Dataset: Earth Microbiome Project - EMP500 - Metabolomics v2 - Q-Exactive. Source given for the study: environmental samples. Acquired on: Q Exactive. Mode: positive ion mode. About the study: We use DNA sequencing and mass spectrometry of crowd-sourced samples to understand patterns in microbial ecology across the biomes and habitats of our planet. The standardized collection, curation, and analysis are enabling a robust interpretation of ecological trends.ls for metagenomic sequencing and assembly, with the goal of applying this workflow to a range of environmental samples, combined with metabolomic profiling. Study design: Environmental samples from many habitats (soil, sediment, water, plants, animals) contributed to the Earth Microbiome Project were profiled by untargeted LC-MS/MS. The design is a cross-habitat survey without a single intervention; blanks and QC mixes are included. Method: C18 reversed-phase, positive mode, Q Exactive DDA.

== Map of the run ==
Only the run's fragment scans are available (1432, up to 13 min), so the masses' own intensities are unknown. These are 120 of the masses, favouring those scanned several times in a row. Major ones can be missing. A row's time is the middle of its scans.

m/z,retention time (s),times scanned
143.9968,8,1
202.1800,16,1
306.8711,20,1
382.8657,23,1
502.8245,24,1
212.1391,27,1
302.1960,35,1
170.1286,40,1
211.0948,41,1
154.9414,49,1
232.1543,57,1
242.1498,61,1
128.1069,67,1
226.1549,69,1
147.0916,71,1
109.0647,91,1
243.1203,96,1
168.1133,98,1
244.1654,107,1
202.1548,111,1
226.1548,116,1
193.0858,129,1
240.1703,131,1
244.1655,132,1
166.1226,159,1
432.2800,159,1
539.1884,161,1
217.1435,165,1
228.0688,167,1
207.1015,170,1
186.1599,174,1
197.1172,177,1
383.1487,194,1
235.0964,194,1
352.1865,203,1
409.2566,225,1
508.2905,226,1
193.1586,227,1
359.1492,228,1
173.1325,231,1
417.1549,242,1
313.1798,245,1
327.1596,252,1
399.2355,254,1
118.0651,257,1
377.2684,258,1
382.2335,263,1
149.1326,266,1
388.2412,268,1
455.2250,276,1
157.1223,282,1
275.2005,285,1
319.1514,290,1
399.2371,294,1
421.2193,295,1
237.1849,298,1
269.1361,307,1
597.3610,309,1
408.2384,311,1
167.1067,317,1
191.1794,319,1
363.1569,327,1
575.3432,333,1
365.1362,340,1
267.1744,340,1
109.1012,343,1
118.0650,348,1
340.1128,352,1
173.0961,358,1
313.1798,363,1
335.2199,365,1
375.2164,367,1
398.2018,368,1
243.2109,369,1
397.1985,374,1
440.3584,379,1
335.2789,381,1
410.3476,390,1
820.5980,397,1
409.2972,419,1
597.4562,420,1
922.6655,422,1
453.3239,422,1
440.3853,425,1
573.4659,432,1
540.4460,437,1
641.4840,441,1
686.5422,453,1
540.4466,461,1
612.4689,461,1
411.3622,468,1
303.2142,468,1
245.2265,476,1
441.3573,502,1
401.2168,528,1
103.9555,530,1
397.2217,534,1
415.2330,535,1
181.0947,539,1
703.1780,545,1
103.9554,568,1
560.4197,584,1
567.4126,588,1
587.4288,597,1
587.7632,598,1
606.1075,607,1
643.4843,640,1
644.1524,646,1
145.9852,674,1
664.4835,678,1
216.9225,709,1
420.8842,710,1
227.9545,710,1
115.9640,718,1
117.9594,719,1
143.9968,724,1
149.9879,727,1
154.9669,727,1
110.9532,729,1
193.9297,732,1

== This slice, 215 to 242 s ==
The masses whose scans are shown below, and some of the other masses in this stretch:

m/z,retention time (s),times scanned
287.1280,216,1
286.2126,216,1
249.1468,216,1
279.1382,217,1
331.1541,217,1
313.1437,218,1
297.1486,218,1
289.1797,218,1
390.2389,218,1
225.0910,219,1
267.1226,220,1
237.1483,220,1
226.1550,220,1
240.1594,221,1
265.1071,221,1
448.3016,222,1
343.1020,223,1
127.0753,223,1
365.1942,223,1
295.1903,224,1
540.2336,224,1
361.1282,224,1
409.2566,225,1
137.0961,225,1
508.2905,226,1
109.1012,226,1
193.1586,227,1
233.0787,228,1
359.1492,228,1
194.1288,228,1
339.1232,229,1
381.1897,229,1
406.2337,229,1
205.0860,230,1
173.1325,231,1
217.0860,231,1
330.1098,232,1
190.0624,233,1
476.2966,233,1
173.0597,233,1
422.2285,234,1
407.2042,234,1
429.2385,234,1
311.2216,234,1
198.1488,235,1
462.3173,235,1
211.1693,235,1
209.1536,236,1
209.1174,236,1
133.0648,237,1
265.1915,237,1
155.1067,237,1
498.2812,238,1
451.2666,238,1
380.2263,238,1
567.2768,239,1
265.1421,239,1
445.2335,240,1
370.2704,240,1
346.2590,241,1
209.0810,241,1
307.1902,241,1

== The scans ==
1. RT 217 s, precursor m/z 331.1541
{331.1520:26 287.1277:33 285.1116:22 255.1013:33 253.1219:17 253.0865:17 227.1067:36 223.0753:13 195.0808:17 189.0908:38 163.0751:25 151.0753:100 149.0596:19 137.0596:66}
Ion formula C19H23O5+; adduct and structure open.
Assigned peaks: 331.1520 C19H23O5+ (precursor) | 287.1277 C17H19O4+ | 285.1116 C17H17O4+ | 255.1013 C16H15O3+ | 253.1219 C17H17O2+ | 253.0865 C16H13O3+ | 227.1067 C15H15O2+ | 195.0808 C14H11O+ | 189.0908 C12H13O2+ | 163.0751 C10H11O2+ | 151.0753 C9H11O2+ | 149.0596 C9H9O2+ | 137.0596 C8H9O2+

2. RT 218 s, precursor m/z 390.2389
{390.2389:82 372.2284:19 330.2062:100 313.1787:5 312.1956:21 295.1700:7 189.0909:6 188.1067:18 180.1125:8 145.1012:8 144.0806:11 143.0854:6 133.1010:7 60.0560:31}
Tentative composition C21H32N3O4+.
Assigned peaks: 390.2389 C21H32N3O4+ (precursor) | 372.2284 C21H30N3O3+ | 330.2062 C20H28NO3+ | 312.1956 C20H26NO2+ | 295.1700 C20H23O2+ | 189.0909 C12H13O2+ | 188.1067 C12H14NO+ | 180.1125 C9H14N3O+ | 145.1012 C11H13+ | 144.0806 C10H10N+ | 143.0854 C11H11+ | 133.1010 C10H13+

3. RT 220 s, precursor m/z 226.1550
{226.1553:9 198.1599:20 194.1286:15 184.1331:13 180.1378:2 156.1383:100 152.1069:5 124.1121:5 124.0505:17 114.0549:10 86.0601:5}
Ion formula C11H20N3O2+; adduct and structure open. Likely class: Carboxylic acids and derivatives.
Assigned peaks: 226.1553 C11H20N3O2+ (precursor) | 198.1599 C10H20N3O+ | 194.1286 C10H16N3O+ | 184.1331 C10H18NO2+ | 156.1383 C9H18NO+ | 152.1069 C9H14NO+ | 124.1121 C8H14N+ | 124.0505 C5H6N3O+ | 114.0549 C5H8NO2+ | 86.0601 C4H8NO+

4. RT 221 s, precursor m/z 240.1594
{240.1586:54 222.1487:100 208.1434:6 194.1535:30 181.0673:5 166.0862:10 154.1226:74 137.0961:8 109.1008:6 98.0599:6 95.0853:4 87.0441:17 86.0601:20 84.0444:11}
Likely formula C13H21NO3 ([M+H]+, ion C13H22NO3+).
Assigned peaks: 240.1586 C13H22NO3+ (precursor) | 222.1487 C13H20NO2+ | 194.1535 C12H20NO+ | 166.0862 C9H12NO2+ | 154.1226 C9H16NO+ | 137.0961 C9H13O+ | 109.1008 C8H13+ | 98.0599 C5H8NO+ | 95.0853 C7H11+ | 87.0441 C4H7O2+ | 86.0601 C4H8NO+ | 84.0444 C4H6NO+

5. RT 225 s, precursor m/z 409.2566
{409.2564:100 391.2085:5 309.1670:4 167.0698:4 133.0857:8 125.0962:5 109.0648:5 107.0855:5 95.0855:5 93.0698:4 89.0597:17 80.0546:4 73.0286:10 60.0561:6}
By mass alone: 133.0857 C6H13O3+, 125.0962 C8H13O+, 109.0648 C7H9O+, 107.0855 C8H11+, 95.0855 C7H11+, 93.0698 C7H9+, 89.0597 C4H9O2+, 73.0286 C3H5O2+.

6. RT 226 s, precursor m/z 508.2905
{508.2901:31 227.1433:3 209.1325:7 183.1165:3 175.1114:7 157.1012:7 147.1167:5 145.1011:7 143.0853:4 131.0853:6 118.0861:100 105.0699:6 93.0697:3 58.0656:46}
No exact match. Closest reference: Colforsin daropate, C=CC1(C)CC(=O)C2(O)C(C)(O1)C(OC(C)=O)C(OC(=O)CCN(C)C)C1C(C)(C)CCC(O)C12C ([M+H]+ 510.3061), shifted by -2.0157 (-H2). 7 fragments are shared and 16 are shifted. That gives C27H41NO8 ([M+H]+). Treat the relationship as a lead only.
Assigned peaks: 508.2901 C27H42NO8+ (precursor) | 175.1114 C12H15O+ | 157.1012 C12H13+ | 147.1167 C11H15+ | 145.1011 C11H13+ | 131.0853 C10H11+ | 118.0861 C5H12NO2+ | 105.0699 C8H9+ | 93.0697 C7H9+ | 58.0656 C3H8N+

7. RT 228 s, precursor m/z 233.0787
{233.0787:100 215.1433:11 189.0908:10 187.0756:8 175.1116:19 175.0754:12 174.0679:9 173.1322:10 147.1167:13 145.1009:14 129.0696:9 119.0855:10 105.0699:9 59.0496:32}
Tentative composition C11H14NaO4+.
Assigned peaks: 233.0787 C11H14NaO4+ (precursor) | 175.0754 C11H11O2+ | 174.0679 C11H10O2+• | 129.0696 C10H9+ | 119.0855 C9H11+ | 105.0699 C8H9+ | 59.0496 C3H7O+

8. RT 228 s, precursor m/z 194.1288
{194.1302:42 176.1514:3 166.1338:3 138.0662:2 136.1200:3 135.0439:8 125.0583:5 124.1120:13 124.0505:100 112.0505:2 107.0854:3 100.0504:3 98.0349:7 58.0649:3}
Ion formula C10H16N3O+; adduct and structure open.
Assigned peaks: 194.1302 C10H16N3O+ (precursor) | 124.1120 C8H14N+ | 124.0505 C5H6N3O+ | 98.0349 C3H4N3O+

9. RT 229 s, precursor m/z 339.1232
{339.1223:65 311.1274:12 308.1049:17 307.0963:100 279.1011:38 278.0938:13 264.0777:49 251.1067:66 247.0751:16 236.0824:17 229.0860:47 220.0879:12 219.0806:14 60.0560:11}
Ion formula C20H19O5+; adduct and structure open.
Assigned peaks: 339.1223 C20H19O5+ (precursor) | 311.1274 C19H19O4+ | 308.1049 C19H16O4+• | 307.0963 C19H15O4+ | 279.1011 C18H15O3+ | 278.0938 C18H14O3+• | 264.0777 C17H12O3+• | 251.1067 C17H15O2+ | 247.0751 C17H11O2+ | 236.0824 C16H12O2+• | 229.0860 C14H13O3+ | 220.0879 C16H12O+• | 219.0806 C16H11O+

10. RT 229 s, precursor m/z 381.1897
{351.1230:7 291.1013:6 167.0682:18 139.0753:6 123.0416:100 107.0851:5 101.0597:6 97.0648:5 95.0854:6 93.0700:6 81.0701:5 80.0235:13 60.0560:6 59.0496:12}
By mass alone: 139.0753 C8H11O2+, 101.0597 C5H9O2+, 95.0854 C7H11+, 93.0700 C7H9+, 81.0701 C6H9+, 59.0496 C3H7O+.

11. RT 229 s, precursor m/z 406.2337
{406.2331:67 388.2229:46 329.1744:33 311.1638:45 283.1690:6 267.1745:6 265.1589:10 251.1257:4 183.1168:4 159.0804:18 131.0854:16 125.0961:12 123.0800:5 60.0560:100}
Tentative composition C21H32N3O5+.
Assigned peaks: 406.2331 C21H32N3O5+ (precursor) | 388.2229 C21H30N3O4+ | 329.1744 C20H25O4+ | 311.1638 C20H23O3+ | 283.1690 C19H23O2+ | 267.1745 C19H23O+ | 265.1589 C19H21O+ | 159.0804 C11H11O+ | 131.0854 C10H11+ | 125.0961 C8H13O+ | 123.0800 C8H11O+

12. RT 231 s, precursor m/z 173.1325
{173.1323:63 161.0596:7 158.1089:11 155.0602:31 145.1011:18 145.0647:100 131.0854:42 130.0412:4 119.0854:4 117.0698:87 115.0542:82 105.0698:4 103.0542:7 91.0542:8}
Ion formula C13H17+; adduct and structure open.
Assigned peaks: 173.1323 C13H17+ (precursor) | 158.1089 C12H14+• | 145.1011 C11H13+ | 131.0854 C10H11+ | 119.0854 C9H11+ | 117.0698 C9H9+ | 115.0542 C9H7+ | 103.0542 C8H7+ | 91.0542 C7H7+

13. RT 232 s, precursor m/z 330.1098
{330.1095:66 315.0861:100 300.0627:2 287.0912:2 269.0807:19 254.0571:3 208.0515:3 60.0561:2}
Likely metal adduct ion.

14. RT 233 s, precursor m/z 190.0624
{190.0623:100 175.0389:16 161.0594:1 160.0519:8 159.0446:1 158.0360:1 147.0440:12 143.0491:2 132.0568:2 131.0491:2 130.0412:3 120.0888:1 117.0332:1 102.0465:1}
Reads as calcium adduct ion (CaC5H14N2O3+).

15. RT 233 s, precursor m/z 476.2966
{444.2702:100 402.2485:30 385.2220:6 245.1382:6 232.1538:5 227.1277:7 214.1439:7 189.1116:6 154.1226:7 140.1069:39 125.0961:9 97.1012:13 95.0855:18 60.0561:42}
Likely formula C22H41N3O8 ([M+H]+, ion C22H42N3O8+).
Assigned peaks: 444.2702 C21H38N3O7+ | 402.2485 C20H36NO7+ | 385.2220 C20H33O7+ | 245.1382 C12H21O5+ | 232.1538 C11H22NO4+ | 227.1277 C12H19O4+ | 214.1439 C11H20NO3+ | 189.1116 C9H17O4+ | 154.1226 C9H16NO+ | 140.1069 C8H14NO+ | 125.0961 C8H13O+ | 97.1012 C7H13+ | 95.0855 C7H11+

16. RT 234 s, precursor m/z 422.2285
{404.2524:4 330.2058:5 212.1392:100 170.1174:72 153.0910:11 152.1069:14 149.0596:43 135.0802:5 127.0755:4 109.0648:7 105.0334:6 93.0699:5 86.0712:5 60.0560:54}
Candidate ion formulas, none certain: C21H32N3O6+, score 0.49. By mass alone: 170.1174 C9H16NO2+, 153.0910 C9H13O2+, 152.1069 C9H14NO+, 135.0802 C9H11O+, 109.0648 C7H9O+, 93.0699 C7H9+.

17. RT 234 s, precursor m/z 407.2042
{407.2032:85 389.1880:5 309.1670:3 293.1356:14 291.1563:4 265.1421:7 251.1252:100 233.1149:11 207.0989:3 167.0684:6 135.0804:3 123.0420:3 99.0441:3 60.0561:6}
Likely formula C20H32O7 ([M+Na]+, ion C20H32NaO7+). A better scan would help confirm this.
Assigned peaks: 407.2032 C20H32NaO7+ (precursor) | 293.1356 C14H22NaO5+ | 251.1252 C12H20NaO4+ | 233.1149 C12H18NaO3+ | 167.0684 C7H12NaO3+

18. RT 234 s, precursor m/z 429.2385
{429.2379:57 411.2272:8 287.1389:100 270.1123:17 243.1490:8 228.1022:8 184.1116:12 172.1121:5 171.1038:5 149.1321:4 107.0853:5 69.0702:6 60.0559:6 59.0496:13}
Ion formula C24H33N2O5+; adduct and structure open.
Assigned peaks: 429.2379 C24H33N2O5+ (precursor) | 411.2272 C24H31N2O4+ | 287.1389 C16H19N2O3+ | 270.1123 C16H16NO3+ | 243.1490 C15H19N2O+ | 228.1022 C14H14NO2+ | 184.1116 C13H14N+ | 172.1121 C12H14N+ | 149.1321 C11H17+ | 107.0853 C8H11+ | 69.0702 C5H9+ | 59.0496 C3H7O+

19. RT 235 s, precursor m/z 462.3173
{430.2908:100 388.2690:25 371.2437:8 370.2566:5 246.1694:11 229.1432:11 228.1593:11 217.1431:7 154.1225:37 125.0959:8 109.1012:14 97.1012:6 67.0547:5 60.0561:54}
Candidate ion formulas, none certain: C22H44N3O7+, score 0.51. Top candidate: [M+H]+ of C22H43N3O7. Assuming C22H44N3O7+: assigned ions: 430.2908 C21H40N3O6+, 388.2690 C20H38NO6+, 371.2437 C20H35O6+, 246.1694 C12H24NO4+, 229.1432 C12H21O4+, 228.1593 C12H22NO3+, 217.1431 C11H21O4+, 154.1225 C9H16NO+, 125.0959 C8H13O+, 109.1012 C8H13+, 97.1012 C7H13+, 67.0547 C5H7+. Mass differences fit CH4O to 430.2908.

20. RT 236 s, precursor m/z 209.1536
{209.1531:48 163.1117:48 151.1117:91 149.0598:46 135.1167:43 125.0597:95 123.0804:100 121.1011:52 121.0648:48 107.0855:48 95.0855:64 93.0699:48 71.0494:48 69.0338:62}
Likely formula C13H20O2 ([M+H]+, ion C13H21O2+).
Assigned peaks: 209.1531 C13H21O2+ (precursor) | 163.1117 C11H15O+ | 151.1117 C10H15O+ | 135.1167 C10H15+ | 125.0597 C7H9O2+ | 123.0804 C8H11O+ | 121.1011 C9H13+ | 121.0648 C8H9O+ | 107.0855 C8H11+ | 95.0855 C7H11+ | 93.0699 C7H9+ | 71.0494 C4H7O+ | 69.0338 C4H5O+
Candidates for C13H20O2 [M+H]+, with the chance of each: CC(=O)C=CC12OC1(C)CCCC2(C)C: 13% | hydroxy-beta-ionone, CC(=O)C=CC1=C(C)CC(O)CC1(C)C: 5% | other: 82%

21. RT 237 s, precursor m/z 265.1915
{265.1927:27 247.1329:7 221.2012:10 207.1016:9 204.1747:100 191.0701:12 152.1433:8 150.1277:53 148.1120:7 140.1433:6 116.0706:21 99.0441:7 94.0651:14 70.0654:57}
Candidate ion formulas, none certain: C15H25N2O2+, score 0.79. Assuming C15H25N2O2+: peaks explained: 221.2012 C14H25N2+, 204.1747 C14H22N+, 152.1433 C10H18N+, 150.1277 C10H16N+, 148.1120 C10H14N+, 140.1433 C9H18N+, 116.0706 C5H10NO2+, 99.0441 C5H7O2+, 94.0651 C6H8N+, 70.0654 C4H8N+.

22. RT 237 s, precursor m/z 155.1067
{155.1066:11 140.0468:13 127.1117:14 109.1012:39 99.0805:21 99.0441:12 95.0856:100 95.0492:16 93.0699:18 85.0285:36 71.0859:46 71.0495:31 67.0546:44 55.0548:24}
Ion formula C9H15O2+; adduct and structure open.
Assigned peaks: 155.1066 C9H15O2+ (precursor) | 127.1117 C8H15O+ | 109.1012 C8H13+ | 99.0805 C6H11O+ | 99.0441 C5H7O2+ | 95.0856 C7H11+ | 95.0492 C6H7O+ | 93.0699 C7H9+ | 85.0285 C4H5O2+ | 71.0859 C5H11+ | 71.0495 C4H7O+ | 67.0546 C5H7+ | 55.0548 C4H7+

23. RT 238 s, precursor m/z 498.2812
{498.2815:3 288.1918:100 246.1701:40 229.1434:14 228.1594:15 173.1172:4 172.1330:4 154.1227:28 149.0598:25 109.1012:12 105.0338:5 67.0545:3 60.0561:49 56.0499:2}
Tentative composition C24H40N3O8+.
Assigned peaks: 498.2815 C24H40N3O8+ (precursor) | 288.1918 C13H26N3O4+ | 246.1701 C12H24NO4+ | 229.1434 C12H21O4+ | 228.1594 C12H22NO3+ | 173.1172 C9H17O3+ | 154.1227 C9H16NO+ | 149.0598 C9H9O2+ | 109.1012 C8H13+ | 105.0338 C7H5O+

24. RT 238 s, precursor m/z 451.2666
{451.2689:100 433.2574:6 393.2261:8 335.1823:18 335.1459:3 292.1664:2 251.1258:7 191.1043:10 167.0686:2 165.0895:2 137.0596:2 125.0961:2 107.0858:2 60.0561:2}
Tentative composition C23H40NaO7+. A better scan would help confirm this.
Assigned peaks: 451.2689 C23H40NaO7+ (precursor) | 335.1823 C17H28NaO5+ | 335.1459 C16H24NaO6+ | 251.1258 C12H20NaO4+ | 191.1043 C10H16NaO2+ | 167.0686 C7H12NaO3+ | 165.0895 C8H14NaO2+ | 137.0596 C8H9O2+ | 125.0961 C8H13O+ | 107.0858 C8H11+

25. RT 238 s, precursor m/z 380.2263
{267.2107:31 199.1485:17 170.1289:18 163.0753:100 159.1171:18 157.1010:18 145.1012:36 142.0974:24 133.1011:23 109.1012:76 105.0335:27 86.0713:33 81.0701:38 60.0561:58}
By mass alone: 170.1289 C8H16N3O+, 159.1171 C12H15+, 157.1010 C12H13+, 145.1012 C11H13+, 142.0974 C6H12N3O+, 133.1011 C10H13+, 109.1012 C8H13+, 86.0713 C3H8N3+, 81.0701 C6H9+.

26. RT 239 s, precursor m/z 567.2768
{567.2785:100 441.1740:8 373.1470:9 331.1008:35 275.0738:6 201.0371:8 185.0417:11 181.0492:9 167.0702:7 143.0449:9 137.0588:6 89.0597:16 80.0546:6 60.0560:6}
Tentative composition C27H44NaO11+.
Assigned peaks: 567.2785 C27H44NaO11+ (precursor) | 373.1470 C15H26NaO9+ | 331.1008 C12H20NaO9+ | 275.0738 C9H16NaO8+ | 201.0371 C6H10NaO6+ | 185.0417 C6H10NaO5+ | 181.0492 C9H9O4+ | 167.0702 C9H11O3+ | 137.0588 C8H9O2+ | 89.0597 C4H9O2+

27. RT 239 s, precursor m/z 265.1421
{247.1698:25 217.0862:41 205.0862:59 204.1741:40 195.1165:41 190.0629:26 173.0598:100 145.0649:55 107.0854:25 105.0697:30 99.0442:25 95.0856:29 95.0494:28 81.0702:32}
By mass alone: 107.0854 C8H11+, 105.0697 C8H9+, 99.0442 C5H7O2+, 95.0856 C7H11+, 95.0494 C6H7O+, 81.0702 C6H9+.

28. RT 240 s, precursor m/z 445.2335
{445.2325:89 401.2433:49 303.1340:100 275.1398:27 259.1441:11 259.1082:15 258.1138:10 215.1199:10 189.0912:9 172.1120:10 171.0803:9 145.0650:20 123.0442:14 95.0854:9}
Tentative composition C24H33N2O6+.
Assigned peaks: 445.2325 C24H33N2O6+ (precursor) | 401.2433 C23H33N2O4+ | 303.1340 C16H19N2O4+ | 275.1398 C15H19N2O3+ | 259.1441 C15H19N2O2+ | 259.1082 C14H15N2O3+ | 189.0912 C12H13O2+ | 172.1120 C12H14N+ | 171.0803 C12H11O+ | 145.0650 C10H9O+ | 123.0442 C7H7O2+ | 95.0854 C7H11+

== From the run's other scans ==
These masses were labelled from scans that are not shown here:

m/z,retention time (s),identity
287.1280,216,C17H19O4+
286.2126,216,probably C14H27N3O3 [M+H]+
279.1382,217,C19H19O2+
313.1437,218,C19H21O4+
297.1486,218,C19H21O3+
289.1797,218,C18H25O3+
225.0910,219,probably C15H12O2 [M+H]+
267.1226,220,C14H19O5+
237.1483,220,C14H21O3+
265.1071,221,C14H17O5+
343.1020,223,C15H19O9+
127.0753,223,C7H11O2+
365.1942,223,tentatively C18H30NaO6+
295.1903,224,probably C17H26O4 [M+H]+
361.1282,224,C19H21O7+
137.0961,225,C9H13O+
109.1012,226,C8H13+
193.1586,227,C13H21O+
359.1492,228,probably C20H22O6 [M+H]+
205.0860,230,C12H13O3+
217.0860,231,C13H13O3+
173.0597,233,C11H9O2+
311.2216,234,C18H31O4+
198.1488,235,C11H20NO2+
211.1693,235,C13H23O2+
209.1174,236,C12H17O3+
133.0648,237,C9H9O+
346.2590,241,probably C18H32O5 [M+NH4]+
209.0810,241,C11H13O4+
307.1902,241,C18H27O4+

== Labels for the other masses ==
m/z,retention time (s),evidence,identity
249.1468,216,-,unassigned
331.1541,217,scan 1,C19H23O5+
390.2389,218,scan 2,tentatively C21H32N3O4+
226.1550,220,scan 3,C11H20N3O2+
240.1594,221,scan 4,probably C13H21NO3 [M+H]+
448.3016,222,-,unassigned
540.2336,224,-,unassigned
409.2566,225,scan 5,unassigned
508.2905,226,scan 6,probably C27H41NO8 [M+H]+
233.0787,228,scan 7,tentatively C11H14NaO4+
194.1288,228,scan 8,C10H16N3O+
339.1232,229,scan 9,C20H19O5+
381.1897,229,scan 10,unassigned
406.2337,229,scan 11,tentatively C21H32N3O5+
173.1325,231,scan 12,C13H17+
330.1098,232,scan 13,probably a metal adduct ion
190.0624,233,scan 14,probably a calcium adduct ion
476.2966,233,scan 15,probably C22H41N3O8 [M+H]+
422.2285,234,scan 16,unassigned
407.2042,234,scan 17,probably C20H32O7 [M+Na]+
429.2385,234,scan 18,C24H33N2O5+
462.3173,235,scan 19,unassigned
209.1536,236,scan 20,probably C13H20O2 [M+H]+
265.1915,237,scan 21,unassigned
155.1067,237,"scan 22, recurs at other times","C9H15O2+ (perhaps background, or a peak's tail)"
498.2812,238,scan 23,tentatively C24H40N3O8+
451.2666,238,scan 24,tentatively C23H40NaO7+
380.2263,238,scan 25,unassigned
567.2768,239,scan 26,tentatively C27H44NaO11+
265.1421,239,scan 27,unassigned
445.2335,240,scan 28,tentatively C24H33N2O6+
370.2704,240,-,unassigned